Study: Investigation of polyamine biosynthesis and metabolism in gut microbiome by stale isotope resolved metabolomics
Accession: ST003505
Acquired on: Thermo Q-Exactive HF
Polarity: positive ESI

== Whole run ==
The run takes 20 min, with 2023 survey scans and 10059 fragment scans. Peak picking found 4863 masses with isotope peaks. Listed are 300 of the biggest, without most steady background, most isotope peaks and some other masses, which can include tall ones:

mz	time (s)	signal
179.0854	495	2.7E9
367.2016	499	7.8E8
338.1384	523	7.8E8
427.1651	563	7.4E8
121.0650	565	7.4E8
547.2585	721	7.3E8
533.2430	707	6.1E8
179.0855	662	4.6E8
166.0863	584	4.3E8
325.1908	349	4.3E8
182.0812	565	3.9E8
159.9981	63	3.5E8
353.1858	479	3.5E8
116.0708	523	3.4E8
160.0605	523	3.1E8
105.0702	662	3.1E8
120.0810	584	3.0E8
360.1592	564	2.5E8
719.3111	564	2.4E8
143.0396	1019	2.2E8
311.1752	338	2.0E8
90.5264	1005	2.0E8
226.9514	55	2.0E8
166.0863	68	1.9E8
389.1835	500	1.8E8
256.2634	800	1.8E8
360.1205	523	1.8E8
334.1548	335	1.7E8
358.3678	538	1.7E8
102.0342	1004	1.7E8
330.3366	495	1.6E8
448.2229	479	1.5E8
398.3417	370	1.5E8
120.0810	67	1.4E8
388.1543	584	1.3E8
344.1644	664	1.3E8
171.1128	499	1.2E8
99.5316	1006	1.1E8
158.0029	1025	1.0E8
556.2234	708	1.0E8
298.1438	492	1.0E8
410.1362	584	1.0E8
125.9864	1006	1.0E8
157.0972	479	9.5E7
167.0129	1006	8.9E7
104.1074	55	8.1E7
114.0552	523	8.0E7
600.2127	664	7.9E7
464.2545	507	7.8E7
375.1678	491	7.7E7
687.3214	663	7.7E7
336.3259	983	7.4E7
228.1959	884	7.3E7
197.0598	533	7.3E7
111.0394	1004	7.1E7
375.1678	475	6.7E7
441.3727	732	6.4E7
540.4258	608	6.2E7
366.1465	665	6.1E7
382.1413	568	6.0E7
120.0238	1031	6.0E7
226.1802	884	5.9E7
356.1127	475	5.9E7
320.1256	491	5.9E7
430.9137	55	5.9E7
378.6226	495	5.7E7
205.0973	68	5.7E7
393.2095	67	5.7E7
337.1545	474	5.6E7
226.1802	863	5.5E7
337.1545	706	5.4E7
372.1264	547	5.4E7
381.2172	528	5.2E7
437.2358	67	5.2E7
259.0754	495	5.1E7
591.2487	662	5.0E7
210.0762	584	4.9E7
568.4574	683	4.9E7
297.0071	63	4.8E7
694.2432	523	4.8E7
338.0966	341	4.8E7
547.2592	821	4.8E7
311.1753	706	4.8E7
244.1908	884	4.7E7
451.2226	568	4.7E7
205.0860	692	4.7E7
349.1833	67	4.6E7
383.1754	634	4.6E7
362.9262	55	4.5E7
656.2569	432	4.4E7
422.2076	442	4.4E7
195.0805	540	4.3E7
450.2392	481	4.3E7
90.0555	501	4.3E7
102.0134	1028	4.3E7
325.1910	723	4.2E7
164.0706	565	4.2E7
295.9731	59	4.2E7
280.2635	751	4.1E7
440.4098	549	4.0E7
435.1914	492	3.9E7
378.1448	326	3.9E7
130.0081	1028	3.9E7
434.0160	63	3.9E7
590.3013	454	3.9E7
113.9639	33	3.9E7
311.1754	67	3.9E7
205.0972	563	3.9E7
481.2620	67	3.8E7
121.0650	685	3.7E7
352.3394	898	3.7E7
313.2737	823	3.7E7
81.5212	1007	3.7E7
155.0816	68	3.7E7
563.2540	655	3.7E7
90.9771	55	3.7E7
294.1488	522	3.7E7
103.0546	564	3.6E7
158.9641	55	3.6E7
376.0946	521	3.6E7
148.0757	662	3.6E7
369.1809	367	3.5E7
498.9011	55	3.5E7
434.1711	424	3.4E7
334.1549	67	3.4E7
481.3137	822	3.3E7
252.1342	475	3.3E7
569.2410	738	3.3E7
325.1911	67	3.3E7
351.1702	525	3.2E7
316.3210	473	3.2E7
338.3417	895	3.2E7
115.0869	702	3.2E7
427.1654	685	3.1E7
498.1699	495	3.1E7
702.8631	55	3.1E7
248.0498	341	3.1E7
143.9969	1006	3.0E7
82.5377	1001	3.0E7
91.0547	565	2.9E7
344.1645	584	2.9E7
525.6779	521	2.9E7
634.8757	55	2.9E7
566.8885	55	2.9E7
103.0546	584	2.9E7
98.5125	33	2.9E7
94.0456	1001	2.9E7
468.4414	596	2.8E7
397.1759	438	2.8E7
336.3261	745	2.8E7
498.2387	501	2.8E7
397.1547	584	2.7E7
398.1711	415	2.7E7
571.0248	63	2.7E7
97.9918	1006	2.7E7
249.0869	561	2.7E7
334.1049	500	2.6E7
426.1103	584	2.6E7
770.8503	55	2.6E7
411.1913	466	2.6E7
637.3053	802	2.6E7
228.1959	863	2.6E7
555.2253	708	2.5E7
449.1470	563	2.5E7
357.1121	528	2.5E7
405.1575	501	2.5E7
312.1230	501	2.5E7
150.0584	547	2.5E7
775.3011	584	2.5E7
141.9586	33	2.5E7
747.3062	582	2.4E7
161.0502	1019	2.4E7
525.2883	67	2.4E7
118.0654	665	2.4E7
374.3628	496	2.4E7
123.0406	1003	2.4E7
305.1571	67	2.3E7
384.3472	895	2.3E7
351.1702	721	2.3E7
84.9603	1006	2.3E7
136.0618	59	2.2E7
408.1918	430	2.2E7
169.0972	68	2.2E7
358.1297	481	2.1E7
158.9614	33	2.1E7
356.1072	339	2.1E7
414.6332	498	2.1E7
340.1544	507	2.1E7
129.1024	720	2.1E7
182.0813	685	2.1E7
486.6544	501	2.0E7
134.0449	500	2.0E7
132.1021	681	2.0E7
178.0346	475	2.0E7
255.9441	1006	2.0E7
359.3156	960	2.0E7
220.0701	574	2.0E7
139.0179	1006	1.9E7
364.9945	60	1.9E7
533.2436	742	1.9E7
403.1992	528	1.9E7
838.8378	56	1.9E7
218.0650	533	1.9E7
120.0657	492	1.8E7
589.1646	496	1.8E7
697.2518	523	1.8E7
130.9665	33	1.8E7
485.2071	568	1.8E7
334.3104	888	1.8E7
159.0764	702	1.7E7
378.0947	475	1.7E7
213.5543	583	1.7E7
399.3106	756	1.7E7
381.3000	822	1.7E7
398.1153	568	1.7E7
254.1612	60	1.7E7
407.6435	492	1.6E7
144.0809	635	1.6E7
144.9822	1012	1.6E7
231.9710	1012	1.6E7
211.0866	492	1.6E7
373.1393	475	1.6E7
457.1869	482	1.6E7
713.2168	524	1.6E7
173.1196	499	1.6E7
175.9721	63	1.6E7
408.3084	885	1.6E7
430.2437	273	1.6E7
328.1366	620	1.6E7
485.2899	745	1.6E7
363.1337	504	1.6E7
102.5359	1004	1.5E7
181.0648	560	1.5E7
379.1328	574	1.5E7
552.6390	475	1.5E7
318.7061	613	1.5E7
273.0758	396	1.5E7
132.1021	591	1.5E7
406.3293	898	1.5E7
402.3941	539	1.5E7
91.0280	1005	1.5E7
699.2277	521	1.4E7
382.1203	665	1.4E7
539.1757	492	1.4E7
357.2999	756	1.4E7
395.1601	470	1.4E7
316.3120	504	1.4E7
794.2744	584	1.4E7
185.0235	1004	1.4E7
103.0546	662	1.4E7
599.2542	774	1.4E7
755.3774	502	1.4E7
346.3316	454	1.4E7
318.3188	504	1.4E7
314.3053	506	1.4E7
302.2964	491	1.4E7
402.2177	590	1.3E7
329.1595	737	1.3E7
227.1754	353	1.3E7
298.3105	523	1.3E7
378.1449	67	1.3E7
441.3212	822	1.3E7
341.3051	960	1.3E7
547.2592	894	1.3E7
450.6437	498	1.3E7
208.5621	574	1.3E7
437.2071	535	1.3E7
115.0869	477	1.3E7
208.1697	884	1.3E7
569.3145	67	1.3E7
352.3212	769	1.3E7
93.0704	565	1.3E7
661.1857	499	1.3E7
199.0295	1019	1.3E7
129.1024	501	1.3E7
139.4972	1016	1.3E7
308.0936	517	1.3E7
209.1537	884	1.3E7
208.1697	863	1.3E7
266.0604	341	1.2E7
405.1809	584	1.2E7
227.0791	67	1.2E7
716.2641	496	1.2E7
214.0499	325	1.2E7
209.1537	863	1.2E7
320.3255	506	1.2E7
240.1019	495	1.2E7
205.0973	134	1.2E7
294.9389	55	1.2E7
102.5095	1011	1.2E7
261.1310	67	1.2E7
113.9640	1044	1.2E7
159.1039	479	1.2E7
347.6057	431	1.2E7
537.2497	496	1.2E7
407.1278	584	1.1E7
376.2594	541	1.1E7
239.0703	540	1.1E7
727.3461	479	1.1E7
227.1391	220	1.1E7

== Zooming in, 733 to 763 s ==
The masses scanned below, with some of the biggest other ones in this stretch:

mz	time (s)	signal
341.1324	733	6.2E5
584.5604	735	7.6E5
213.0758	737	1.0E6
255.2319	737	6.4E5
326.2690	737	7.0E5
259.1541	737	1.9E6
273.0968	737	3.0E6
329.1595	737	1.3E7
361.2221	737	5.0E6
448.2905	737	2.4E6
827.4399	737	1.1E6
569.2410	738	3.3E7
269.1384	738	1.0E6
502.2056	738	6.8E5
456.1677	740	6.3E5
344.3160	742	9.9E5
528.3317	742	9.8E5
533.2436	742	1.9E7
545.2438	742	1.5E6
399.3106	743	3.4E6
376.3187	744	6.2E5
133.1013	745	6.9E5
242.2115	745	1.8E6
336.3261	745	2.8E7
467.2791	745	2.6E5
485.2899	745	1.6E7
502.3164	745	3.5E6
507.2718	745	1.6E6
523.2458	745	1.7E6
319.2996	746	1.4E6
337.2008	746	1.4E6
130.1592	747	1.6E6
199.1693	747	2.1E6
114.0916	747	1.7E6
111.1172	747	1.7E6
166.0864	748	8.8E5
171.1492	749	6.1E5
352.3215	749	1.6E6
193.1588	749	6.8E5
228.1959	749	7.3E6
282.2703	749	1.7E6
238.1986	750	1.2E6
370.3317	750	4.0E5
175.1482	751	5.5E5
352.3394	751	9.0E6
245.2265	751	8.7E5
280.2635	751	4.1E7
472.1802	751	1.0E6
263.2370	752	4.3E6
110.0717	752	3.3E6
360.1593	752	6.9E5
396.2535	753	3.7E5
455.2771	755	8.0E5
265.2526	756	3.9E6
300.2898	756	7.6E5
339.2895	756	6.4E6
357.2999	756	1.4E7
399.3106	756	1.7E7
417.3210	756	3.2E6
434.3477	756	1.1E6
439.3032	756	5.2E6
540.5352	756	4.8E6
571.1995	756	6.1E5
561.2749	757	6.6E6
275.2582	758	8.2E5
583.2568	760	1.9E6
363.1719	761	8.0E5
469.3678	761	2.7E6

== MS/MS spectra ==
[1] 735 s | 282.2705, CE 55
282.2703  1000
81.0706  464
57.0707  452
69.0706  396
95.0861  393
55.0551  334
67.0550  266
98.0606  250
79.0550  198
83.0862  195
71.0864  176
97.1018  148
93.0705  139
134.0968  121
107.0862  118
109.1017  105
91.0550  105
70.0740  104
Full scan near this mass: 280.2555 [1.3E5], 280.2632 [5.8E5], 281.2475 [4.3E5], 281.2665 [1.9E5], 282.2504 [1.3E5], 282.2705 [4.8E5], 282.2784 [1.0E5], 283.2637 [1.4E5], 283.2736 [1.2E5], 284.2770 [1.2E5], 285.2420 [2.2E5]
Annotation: By mass alone: 81.0706 C6H9+, 79.0550 C6H7+.

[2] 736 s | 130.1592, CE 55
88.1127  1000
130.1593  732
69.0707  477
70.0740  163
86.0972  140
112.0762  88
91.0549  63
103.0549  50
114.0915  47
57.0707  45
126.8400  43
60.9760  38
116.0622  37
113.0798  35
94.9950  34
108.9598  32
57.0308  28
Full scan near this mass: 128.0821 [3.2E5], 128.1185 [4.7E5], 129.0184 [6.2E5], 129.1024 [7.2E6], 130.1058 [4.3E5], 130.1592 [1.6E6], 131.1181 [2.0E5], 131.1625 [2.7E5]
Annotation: Best ion formula, uncertain: C8H20N+. This spectrum alone may not be enough to confirm it.
Peaks:
57.0707: C4H9+ loss of C4H11N
69.0707: C5H9+
86.0972: C5H12N+ loss of C3H8
88.1127: C5H14N+ loss of C3H6
130.1593: precursor

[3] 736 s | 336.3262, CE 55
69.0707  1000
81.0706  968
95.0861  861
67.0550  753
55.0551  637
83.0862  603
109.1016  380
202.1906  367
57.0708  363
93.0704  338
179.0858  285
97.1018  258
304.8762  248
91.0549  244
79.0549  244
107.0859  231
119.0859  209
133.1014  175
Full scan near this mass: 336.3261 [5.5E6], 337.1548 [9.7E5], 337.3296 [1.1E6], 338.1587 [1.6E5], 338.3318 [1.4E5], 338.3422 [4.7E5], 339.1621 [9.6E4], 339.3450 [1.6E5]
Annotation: Tentatively the lipid FA 22:2 amide (C22H41NO, [M+H]+).
Peaks:
55.0551: C4H7+
57.0708: C4H9+
67.0550: C5H7+
69.0707: C5H9+
79.0549: C6H7+
81.0706: C6H9+
83.0862: C6H11+
91.0549: C7H7+
93.0704: C7H9+
95.0861: C7H11+
97.1018: C7H13+
107.0859: C8H11+
109.1016: C8H13+
119.0859: C9H11+
133.1014: C10H13+

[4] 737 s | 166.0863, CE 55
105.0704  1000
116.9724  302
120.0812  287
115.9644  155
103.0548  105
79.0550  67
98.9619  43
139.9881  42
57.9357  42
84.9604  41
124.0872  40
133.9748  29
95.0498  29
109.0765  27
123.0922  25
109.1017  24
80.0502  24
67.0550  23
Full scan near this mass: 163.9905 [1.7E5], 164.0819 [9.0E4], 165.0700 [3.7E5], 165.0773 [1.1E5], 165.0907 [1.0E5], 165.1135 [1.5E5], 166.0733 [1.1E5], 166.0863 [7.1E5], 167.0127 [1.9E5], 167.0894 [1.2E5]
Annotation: Ion C9H12NO2+, likely [M+H]+ of C9H11NO2; structure open.
Peaks:
79.0550: C6H7+ loss of C3H5NO2
103.0548: C8H7+ loss of CH5NO2
105.0704: C8H9+ loss of CH3NO2
120.0812: C8H10N+ loss of CH2O2

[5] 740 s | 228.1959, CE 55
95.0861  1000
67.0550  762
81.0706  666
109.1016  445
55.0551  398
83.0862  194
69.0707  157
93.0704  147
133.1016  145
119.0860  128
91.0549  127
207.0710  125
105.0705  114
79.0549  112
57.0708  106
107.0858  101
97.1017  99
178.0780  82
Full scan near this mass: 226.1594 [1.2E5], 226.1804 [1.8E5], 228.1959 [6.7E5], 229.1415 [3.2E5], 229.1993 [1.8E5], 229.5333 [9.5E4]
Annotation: Composition C13H26NO2+; not identified further.
Peaks:
55.0551: C4H7+
57.0708: C4H9+
67.0550: C5H7+
69.0707: C5H9+
79.0549: C6H7+
81.0706: C6H9+
83.0862: C6H11+
91.0549: C7H7+
93.0704: C7H9+
95.0861: C7H11+
97.1017: C7H13+
105.0705: C8H9+
107.0858: C8H11+
109.1016: C8H13+
119.0860: C9H11+
133.1016: C10H13+

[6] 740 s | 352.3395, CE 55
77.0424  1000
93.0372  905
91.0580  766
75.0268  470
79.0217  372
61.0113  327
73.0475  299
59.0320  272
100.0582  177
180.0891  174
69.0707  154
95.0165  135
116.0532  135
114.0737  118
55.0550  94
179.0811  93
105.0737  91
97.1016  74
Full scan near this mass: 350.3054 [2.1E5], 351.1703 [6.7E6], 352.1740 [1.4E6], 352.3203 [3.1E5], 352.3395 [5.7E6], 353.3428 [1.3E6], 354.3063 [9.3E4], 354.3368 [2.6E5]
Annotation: By mass alone: 97.1016 C7H13+.

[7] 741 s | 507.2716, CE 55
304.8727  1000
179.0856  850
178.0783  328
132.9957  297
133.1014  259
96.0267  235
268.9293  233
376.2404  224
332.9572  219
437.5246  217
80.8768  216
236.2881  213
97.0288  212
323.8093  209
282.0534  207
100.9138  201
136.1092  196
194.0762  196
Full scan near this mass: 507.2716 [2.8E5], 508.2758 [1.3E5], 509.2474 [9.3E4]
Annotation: Best ion formula, uncertain: C29H40NaO6+. This ion alone may not settle the call. Some main peaks are unassigned, so the spectrum may be mixed.

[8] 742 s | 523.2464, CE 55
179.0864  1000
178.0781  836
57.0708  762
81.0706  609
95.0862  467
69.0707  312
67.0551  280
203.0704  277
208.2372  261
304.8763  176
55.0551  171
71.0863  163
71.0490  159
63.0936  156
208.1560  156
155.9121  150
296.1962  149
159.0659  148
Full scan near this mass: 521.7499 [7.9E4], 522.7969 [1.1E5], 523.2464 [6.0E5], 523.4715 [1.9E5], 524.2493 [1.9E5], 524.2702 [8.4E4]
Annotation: Elutes with scan 7, and together they fit one molecule, C29H40O6, as [M+Na]+ there and [M+K]+ here. Tentatively CCCc1ccc(C2OC(C(O)CO)C3OC(c4ccc(CCC)cc4)OC(CCC)C3O2)cc1 (C29H40O6, [M+K]+). This ion alone may not settle the call.
Peaks:
55.0551: C4H7+
57.0708: C4H9+
67.0551: C5H7+
69.0707: C5H9+
71.0490: C4H7O+
71.0863: C5H11+
81.0706: C6H9+
95.0862: C7H11+
159.0659: C7H11O4+
178.0781: C14H10+•
179.0864: C14H11+
203.0704: C12H11O3+

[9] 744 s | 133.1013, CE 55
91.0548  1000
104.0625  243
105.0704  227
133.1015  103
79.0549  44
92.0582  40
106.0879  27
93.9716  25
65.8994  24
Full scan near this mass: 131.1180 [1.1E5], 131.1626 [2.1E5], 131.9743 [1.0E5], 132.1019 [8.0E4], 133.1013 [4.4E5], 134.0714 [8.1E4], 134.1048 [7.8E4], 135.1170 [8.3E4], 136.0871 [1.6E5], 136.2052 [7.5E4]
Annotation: Appears at about the same time as scan 3, which has this ion among its fragments, so it may be a piece formed before the scan. Going by this scan only: Composition C10H13+; not identified further.
Peaks:
79.0549: C6H7+ loss of C4H6
91.0548: C7H7+ loss of C3H6
104.0625: C8H8+•
105.0704: C8H9+ loss of C2H4
133.1015: precursor

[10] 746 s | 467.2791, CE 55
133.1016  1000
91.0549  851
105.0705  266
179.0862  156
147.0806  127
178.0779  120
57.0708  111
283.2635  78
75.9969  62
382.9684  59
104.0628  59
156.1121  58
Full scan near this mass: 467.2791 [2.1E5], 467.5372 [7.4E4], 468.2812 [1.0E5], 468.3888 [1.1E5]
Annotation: Best ion formula, uncertain: C29H39O5+.
Peaks:
57.0708: C4H9+
91.0549: C7H7+
105.0705: C8H9+
133.1016: C10H13+
147.0806: C10H11O+
178.0779: C14H10+•
179.0862: C14H11+

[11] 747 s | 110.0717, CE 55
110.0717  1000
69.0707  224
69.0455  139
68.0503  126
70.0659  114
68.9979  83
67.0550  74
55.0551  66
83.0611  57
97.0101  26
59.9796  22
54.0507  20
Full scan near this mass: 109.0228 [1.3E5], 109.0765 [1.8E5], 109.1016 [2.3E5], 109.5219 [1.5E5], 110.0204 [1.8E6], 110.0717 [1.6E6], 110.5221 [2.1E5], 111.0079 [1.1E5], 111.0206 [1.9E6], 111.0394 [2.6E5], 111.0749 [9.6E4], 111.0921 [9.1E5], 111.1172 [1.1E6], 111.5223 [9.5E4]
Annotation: Composition C5H8N3+; not identified further. The spectrum may be mixed.
Peaks:
55.0551: C4H7+ loss of CHN3
68.0503: C4H6N+ loss of CH2N2
69.0455: C3H5N2+ loss of C2H3N
70.0659: C4H8N+ loss of CN2
83.0611: C4H7N2+ loss of HCN
110.0717: precursor

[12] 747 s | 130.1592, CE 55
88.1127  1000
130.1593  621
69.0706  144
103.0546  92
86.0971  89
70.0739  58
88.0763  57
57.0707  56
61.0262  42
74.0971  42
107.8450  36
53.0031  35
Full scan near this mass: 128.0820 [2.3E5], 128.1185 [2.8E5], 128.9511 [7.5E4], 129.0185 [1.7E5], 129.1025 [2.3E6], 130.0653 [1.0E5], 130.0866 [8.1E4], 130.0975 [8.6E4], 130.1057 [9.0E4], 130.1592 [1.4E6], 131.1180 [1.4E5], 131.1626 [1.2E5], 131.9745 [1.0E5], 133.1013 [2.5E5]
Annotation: Composition C8H20N+; not identified further.
Peaks:
57.0707: C4H9+ loss of C4H11N
69.0706: C5H9+
74.0971: C4H12N+ loss of C4H8
86.0971: C5H12N+ loss of C3H8
88.1127: C5H14N+ loss of C3H6
130.1593: precursor

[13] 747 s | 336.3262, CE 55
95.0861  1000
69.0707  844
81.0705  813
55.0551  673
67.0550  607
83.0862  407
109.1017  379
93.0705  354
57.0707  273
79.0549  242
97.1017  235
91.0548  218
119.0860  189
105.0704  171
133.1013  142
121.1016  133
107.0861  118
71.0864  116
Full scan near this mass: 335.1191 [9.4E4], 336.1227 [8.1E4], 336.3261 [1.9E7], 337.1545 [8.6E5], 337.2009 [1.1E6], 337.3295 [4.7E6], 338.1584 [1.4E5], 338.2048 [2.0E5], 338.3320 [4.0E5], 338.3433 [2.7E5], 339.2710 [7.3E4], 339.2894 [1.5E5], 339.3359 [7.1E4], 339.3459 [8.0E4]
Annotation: Composition C22H42NO+; not identified further.
Peaks:
55.0551: C4H7+
57.0707: C4H9+
67.0550: C5H7+
69.0707: C5H9+
71.0864: C5H11+
79.0549: C6H7+
81.0705: C6H9+
83.0862: C6H11+
91.0548: C7H7+
93.0705: C7H9+
95.0861: C7H11+
97.1017: C7H13+
105.0704: C8H9+
107.0861: C8H11+
109.1017: C8H13+
119.0860: C9H11+
121.1016: C9H13+
133.1013: C10H13+

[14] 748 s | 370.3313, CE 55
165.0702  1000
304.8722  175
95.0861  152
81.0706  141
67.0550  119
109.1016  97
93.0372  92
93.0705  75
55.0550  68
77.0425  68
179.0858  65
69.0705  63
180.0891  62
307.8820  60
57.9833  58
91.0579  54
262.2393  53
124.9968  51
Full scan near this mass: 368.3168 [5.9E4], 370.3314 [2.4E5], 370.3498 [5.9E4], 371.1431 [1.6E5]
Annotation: Best ion formula, uncertain: C22H44NO3+.

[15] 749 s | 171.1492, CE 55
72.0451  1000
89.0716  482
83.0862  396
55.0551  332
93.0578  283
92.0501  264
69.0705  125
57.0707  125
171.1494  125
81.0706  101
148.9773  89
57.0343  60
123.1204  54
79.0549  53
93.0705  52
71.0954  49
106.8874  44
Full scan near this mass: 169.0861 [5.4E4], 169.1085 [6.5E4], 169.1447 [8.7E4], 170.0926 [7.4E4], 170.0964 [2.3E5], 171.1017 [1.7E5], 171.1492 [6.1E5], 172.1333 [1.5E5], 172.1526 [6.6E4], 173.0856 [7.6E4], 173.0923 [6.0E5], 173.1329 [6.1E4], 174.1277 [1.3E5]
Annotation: Ion C9H19N2O+, likely [M+H]+ of C9H18N2O; structure open.
Peaks:
55.0551: C4H7+
57.0343: C3H5O+
57.0707: C4H9+
69.0705: C5H9+
72.0451: C3H6NO+ loss of C6H13N
79.0549: C6H7+
81.0706: C6H9+ loss of C3H10N2O
83.0862: C6H11+ loss of C3H8N2O
89.0716: C3H9N2O+ loss of C6H10
92.0501: C6H6N+
93.0578: C6H7N+•
93.0705: C7H9+
171.1494: precursor
Ranked candidates for C9H18N2O [M+H]+:
3-Cyclohexyl-1,1-dimethylurea, CN(C)C(=O)NC1CCCCC1 19%
none of these 81%

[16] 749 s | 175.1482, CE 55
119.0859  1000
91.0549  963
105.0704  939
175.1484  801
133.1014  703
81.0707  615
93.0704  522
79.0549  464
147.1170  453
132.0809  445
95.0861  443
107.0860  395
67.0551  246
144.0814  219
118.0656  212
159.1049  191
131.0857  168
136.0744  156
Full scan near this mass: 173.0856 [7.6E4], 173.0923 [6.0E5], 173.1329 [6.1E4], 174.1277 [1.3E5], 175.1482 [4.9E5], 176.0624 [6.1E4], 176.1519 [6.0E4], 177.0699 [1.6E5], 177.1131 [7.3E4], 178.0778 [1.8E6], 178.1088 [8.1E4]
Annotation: Composition C13H19+; not identified further.
Peaks:
67.0551: C5H7+
79.0549: C6H7+ loss of C7H12
81.0707: C6H9+ loss of C7H10
91.0549: C7H7+ loss of C6H12
93.0704: C7H9+ loss of C6H10
95.0861: C7H11+ loss of C6H8
105.0704: C8H9+ loss of C5H10
107.0860: C8H11+ loss of C5H8
119.0859: C9H11+ loss of C4H8
131.0857: C10H11+ loss of C3H8
133.1014: C10H13+ loss of C3H6
147.1170: C11H15+ loss of C2H4
175.1484: precursor

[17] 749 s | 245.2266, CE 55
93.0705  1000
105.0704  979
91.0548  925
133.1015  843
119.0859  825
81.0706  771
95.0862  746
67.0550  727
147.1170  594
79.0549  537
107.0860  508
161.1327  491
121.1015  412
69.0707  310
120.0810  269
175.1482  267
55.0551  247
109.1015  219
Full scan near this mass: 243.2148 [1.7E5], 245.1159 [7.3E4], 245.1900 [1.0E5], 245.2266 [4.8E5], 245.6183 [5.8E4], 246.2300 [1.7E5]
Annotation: The ion is best explained as C18H29+.
Peaks:
55.0551: C4H7+
67.0550: C5H7+
69.0707: C5H9+
79.0549: C6H7+
81.0706: C6H9+
91.0548: C7H7+
93.0705: C7H9+
95.0862: C7H11+
105.0704: C8H9+
107.0860: C8H11+
109.1015: C8H13+
119.0859: C9H11+
121.1015: C9H13+
133.1015: C10H13+
147.1170: C11H15+ loss of C7H14
161.1327: C12H17+ loss of C6H12
175.1482: C13H19+ loss of C5H10

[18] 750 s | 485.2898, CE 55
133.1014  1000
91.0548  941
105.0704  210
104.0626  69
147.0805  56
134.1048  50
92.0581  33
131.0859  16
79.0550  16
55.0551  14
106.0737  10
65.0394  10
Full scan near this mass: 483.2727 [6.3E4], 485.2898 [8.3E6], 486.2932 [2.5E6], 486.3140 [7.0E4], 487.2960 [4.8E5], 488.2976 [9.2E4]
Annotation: Comes out with scan 8, and together they fit one molecule, C29H40O6, as [M+K]+ there and [M+H]+ here. Level 3: C29H40O6 | [M+H]+ | CCCc1ccc(C2OC(C(O)CO)C3OC(c4ccc(CCC)cc4)OC(CCC)C3O2)cc1 or isomer. Class: Benzene and substituted derivatives.
Peaks:
91.0548: C7H7+
105.0704: C8H9+
133.1014: C10H13+
147.0805: C10H11O+

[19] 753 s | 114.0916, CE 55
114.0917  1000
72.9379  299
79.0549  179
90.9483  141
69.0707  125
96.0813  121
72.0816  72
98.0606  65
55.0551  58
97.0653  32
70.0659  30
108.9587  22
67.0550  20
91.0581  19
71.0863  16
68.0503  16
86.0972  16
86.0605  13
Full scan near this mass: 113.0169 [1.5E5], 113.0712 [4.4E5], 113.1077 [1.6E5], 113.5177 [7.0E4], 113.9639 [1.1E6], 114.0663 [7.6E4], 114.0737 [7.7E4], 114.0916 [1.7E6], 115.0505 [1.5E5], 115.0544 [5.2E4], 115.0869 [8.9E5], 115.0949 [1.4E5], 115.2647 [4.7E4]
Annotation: Ion C6H12NO+, likely [M+H]+ of C6H11NO; structure open.
Peaks:
55.0551: C4H7+ loss of C2H5NO
67.0550: C5H7+ loss of CH5NO
68.0503: C4H6N+ loss of C2H6O
69.0707: C5H9+ loss of CH3NO
70.0659: C4H8N+ loss of C2H4O
71.0863: C5H11+ loss of HNCO
72.0816: C4H10N+ loss of C2H2O
79.0549: C6H7+ loss of H2O + NH3
86.0605: C4H8NO+ loss of C2H4
86.0972: C5H12N+ loss of CO
96.0813: C6H10N+ loss of H2O
97.0653: C6H9O+ loss of NH3
98.0606: C5H8NO+ loss of CH4
114.0917: precursor
Ranked candidates:
Caprolactam, OC1=NCCCCC1 as [M+H]+ 12%
Aminocaproic acid, NCCCCCC(=O)O as [M+H-H2O]+ 4%
Leucine, CC(C)CC(N)C(=O)O as [M+H-H2O]+ 4%
3-iminohexan-2-one, CCCC(=N)C(C)=O as [M+H]+ 3%
none of these 77%

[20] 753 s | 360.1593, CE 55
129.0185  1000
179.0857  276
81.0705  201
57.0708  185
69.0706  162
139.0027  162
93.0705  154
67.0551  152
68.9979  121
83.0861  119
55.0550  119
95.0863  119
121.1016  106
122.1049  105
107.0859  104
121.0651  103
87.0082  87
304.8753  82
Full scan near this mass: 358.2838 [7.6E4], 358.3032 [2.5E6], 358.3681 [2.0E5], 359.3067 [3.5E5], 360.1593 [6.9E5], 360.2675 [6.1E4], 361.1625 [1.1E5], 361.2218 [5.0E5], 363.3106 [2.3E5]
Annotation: Best ion formula, uncertain: C23H22NO3+. This spectrum alone may not be enough to confirm it.
Peaks:
55.0550: C4H7+
57.0708: C4H9+
67.0551: C5H7+
68.9979: C3HO2+
69.0706: C5H9+
81.0705: C6H9+
83.0861: C6H11+
87.0082: C3H3O3+
93.0705: C7H9+
95.0863: C7H11+
107.0859: C8H11+
121.0651: C8H9O+
121.1016: C9H13+
179.0857: C14H11+

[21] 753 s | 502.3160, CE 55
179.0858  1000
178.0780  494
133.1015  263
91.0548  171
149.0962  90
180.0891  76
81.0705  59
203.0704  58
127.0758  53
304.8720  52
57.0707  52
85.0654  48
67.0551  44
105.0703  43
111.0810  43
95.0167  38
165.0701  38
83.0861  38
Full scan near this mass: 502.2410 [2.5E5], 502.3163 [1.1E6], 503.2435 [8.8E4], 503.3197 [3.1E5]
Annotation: Appears at about the same time as scan 8, and the two masses fit one molecule, C29H40O6, as [M+K]+ there and [M+NH4]+ here. Tentatively CCCc1ccc(C2OC(C(O)CO)C3OC(c4ccc(CCC)cc4)OC(CCC)C3O2)cc1 (C29H40O6, [M+NH4]+).
Peaks:
57.0707: C4H9+
67.0551: C5H7+
81.0705: C6H9+
85.0654: C5H9O+
91.0548: C7H7+
105.0703: C8H9+
111.0810: C7H11O+
127.0758: C7H11O2+
133.1015: C10H13+
149.0962: C10H13O+
178.0780: C14H10+•
179.0858: C14H11+
203.0704: C12H11O3+
Ranked candidates for C29H40O6 [M+NH4]+:
CCCc1ccc(C2OC(C(O)CO)C3OC(c4ccc(CCC)cc4)OC(CCC)C3O2)cc1 60%
none of these 40%

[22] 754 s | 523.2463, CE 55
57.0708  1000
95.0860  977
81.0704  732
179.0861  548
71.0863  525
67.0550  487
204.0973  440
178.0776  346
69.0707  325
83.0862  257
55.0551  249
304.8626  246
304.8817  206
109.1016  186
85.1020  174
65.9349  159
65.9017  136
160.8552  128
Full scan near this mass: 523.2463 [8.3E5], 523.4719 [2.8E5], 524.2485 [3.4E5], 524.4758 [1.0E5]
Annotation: This mass peaks at the same time as that of scan 7, and the two masses fit one molecule, C29H40O6, as [M+Na]+ there and [M+K]+ here. Tentatively CCCc1ccc(C2OC(C(O)CO)C3OC(c4ccc(CCC)cc4)OC(CCC)C3O2)cc1 (C29H40O6, [M+K]+). This ion alone may not settle the call.
Peaks:
55.0551: C4H7+
57.0708: C4H9+
67.0550: C5H7+
69.0707: C5H9+
71.0863: C5H11+
81.0704: C6H9+
83.0862: C6H11+
85.1020: C6H13+
95.0860: C7H11+
109.1016: C8H13+
178.0776: C14H10+•
179.0861: C14H11+

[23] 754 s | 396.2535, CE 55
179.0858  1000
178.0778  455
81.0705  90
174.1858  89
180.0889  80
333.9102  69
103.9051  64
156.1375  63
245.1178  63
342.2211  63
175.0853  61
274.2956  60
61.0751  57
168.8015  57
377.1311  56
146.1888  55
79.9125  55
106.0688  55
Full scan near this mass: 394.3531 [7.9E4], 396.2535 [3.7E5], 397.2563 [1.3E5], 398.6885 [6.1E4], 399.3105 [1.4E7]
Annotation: By mass alone: 174.1858 C10H24NO+, 81.0705 C6H9+.

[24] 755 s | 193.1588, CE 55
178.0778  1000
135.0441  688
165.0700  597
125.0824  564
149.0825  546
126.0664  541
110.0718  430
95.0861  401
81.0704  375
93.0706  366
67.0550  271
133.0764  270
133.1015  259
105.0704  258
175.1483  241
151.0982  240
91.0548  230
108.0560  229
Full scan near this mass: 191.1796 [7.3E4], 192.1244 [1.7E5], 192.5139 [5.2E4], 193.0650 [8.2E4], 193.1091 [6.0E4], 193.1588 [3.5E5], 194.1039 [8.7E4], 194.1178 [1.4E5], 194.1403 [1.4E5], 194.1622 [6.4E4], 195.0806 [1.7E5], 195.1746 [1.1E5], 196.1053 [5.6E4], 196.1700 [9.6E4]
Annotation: Ion C13H21O+, likely [M+H]+ of C13H20O; structure open. Some main peaks are unassigned, so the spectrum may be mixed.

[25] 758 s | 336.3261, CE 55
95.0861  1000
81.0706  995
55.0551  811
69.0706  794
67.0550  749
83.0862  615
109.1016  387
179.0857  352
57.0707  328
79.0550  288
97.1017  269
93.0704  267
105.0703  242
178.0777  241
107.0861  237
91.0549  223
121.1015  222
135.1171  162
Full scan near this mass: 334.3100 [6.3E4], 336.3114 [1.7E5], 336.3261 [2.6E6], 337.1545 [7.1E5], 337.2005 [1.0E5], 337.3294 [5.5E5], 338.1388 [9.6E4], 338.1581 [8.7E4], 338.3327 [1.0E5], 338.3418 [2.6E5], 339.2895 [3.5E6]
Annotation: Tentatively the lipid FA 22:2 amide (C22H41NO, [M+H]+).
Peaks:
55.0551: C4H7+
57.0707: C4H9+
67.0550: C5H7+
69.0706: C5H9+
79.0550: C6H7+
81.0706: C6H9+
83.0862: C6H11+
91.0549: C7H7+
93.0704: C7H9+
95.0861: C7H11+
97.1017: C7H13+
105.0703: C8H9+
107.0861: C8H11+
109.1016: C8H13+
121.1015: C9H13+
135.1171: C10H15+

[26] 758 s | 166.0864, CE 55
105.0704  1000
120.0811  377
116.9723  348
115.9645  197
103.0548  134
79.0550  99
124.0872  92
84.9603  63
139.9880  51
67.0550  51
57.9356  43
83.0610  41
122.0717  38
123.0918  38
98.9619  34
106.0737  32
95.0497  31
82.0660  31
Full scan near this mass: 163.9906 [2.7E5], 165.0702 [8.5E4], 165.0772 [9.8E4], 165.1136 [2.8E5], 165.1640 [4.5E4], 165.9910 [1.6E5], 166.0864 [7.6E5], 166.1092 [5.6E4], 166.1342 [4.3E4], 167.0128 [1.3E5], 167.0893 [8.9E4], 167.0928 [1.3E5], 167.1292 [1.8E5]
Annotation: Ion C9H12NO2+, likely [M+H]+ of C9H11NO2; structure open.
Peaks:
67.0550: C5H7+ loss of C4H5NO2
79.0550: C6H7+ loss of C3H5NO2
103.0548: C8H7+ loss of CH5NO2
105.0704: C8H9+ loss of CH3NO2
120.0811: C8H10N+ loss of CH2O2

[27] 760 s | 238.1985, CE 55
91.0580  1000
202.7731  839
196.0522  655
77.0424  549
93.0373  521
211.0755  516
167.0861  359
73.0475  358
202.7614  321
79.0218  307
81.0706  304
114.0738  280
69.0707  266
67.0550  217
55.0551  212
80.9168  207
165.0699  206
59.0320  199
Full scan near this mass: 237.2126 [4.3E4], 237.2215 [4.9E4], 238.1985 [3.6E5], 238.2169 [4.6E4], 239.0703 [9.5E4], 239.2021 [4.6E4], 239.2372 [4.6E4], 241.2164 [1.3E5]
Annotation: No annotation.

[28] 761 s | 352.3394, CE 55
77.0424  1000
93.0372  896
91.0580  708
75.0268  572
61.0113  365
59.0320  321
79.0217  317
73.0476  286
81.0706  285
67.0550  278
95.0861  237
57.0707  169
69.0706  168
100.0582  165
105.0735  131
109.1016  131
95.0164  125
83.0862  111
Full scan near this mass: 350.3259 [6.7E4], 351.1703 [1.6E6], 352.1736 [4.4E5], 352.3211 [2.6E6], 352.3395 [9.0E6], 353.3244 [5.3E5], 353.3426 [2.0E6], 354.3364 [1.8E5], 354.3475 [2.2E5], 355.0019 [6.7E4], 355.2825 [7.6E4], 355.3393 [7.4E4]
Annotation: By mass alone: 109.1016 C8H13+, 95.0861 C7H11+, 83.0862 C6H11+, 81.0706 C6H9+.

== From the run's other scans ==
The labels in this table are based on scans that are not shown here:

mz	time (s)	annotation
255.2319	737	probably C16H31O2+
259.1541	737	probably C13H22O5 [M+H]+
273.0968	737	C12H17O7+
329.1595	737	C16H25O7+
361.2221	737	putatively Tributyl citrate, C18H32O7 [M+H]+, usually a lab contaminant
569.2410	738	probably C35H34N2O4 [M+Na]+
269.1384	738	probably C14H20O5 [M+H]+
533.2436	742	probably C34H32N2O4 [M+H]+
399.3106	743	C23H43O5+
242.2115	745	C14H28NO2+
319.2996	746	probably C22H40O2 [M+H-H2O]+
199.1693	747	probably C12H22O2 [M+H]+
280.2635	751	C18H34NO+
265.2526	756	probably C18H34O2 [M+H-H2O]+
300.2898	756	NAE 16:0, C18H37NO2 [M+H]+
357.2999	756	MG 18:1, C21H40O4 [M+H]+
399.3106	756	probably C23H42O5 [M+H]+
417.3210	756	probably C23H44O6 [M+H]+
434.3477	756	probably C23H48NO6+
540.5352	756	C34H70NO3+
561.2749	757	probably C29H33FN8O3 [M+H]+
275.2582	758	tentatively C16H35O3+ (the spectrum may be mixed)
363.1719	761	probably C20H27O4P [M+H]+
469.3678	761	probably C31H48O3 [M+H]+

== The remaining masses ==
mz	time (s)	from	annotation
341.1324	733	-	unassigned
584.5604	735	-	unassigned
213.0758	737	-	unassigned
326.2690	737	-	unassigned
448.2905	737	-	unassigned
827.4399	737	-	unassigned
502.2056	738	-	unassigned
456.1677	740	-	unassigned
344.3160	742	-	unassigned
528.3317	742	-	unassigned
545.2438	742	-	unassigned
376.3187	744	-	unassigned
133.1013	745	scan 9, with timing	C10H13+, probably an in-source fragment of the molecule that gives 336.3261 (tentatively FA 22:2 amide), usually a lab contaminant
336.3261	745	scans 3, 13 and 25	tentatively FA 22:2 amide, C22H41NO [M+H]+, usually a lab contaminant
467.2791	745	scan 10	tentatively C29H39O5+
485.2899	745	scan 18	tentatively CCCc1ccc(C2OC(C(O)CO)C3OC(c4ccc(CCC)cc4)OC(CCC)C3O2)cc1 or an isomer, C29H40O6 [M+H]+
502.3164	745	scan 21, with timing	probably [M+NH4]+ of the molecule that gives 485.2899 (C29H40O6)
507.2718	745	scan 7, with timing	probably [M+Na]+ of the molecule that gives 485.2899 (C29H40O6)
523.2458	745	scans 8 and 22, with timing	probably [M+K]+ of the molecule that gives 485.2899 (C29H40O6)
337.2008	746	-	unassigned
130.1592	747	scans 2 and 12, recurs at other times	tentatively C8H20N+ (perhaps background, or a peak's tail)
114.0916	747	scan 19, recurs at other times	probably C6H11NO [M+H]+ (perhaps background, or a peak's tail)
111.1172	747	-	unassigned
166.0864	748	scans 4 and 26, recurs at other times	probably C9H11NO2 [M+H]+ (perhaps background, or a peak's tail)
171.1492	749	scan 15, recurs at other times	probably C9H18N2O [M+H]+ (perhaps background, or a peak's tail)
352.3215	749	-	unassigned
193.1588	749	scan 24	probably C13H20O [M+H]+ (the spectrum may be mixed)
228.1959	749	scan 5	C13H26NO2+
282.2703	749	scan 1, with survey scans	probably an isotope peak of 280.2635
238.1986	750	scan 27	unassigned
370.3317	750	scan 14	tentatively C22H44NO3+
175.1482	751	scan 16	C13H19+
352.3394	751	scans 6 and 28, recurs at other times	unassigned (perhaps background, or a peak's tail)
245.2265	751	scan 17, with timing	probably [M+H-H2O]+ of the molecule that gives 280.2635 (C18H30O)
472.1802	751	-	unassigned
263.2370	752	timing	probably [M+H]+ of the molecule that gives 280.2635 (C18H30O)
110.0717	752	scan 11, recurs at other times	C5H8N3+ (the spectrum may be mixed) (perhaps background, or a peak's tail)
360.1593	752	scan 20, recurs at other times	tentatively C23H22NO3+ (perhaps background, or a peak's tail)
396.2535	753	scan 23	unassigned
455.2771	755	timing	probably [M+K]+ of the molecule that gives 417.3210 (C23H44O6)
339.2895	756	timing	probably [M+H-H2O]+ of the molecule that gives 357.2999 (MG 18:1)
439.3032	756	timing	probably [M+Na]+ of the molecule that gives 417.3210 (C23H44O6)
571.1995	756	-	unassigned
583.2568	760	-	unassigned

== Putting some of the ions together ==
- At 745 s, 2 masses probably come from one molecule, tentatively FA 22:2 amide (C22H41NO), usually a lab contaminant: 336.3261 [M+H]+ and 133.1013 fragment.
- At 745 s, 4 masses probably come from one molecule, tentatively CCCc1ccc(C2OC(C(O)CO)C3OC(c4ccc(CCC)cc4)OC(CCC)C3O2)cc1 or an isomer (C29H40O6): 485.2899 [M+H]+, 507.2718 [M+Na]+, 502.3164 [M+NH4]+ and 523.2458 [M+K]+.
- At 751 s, 3 masses probably come from one molecule, C18H30O: 280.2635 [M+NH4]+, 263.2370 [M+H]+ and 245.2265 [M+H-H2O]+.
- At 756 s, 2 masses probably come from one molecule, MG 18:1 (C21H40O4): 357.2999 [M+H]+ and 339.2895 [M+H-H2O]+.
- At 756 s, 3 masses probably come from one molecule, C23H44O6: 417.3210 [M+H]+, 439.3032 [M+Na]+ and 455.2771 [M+K]+.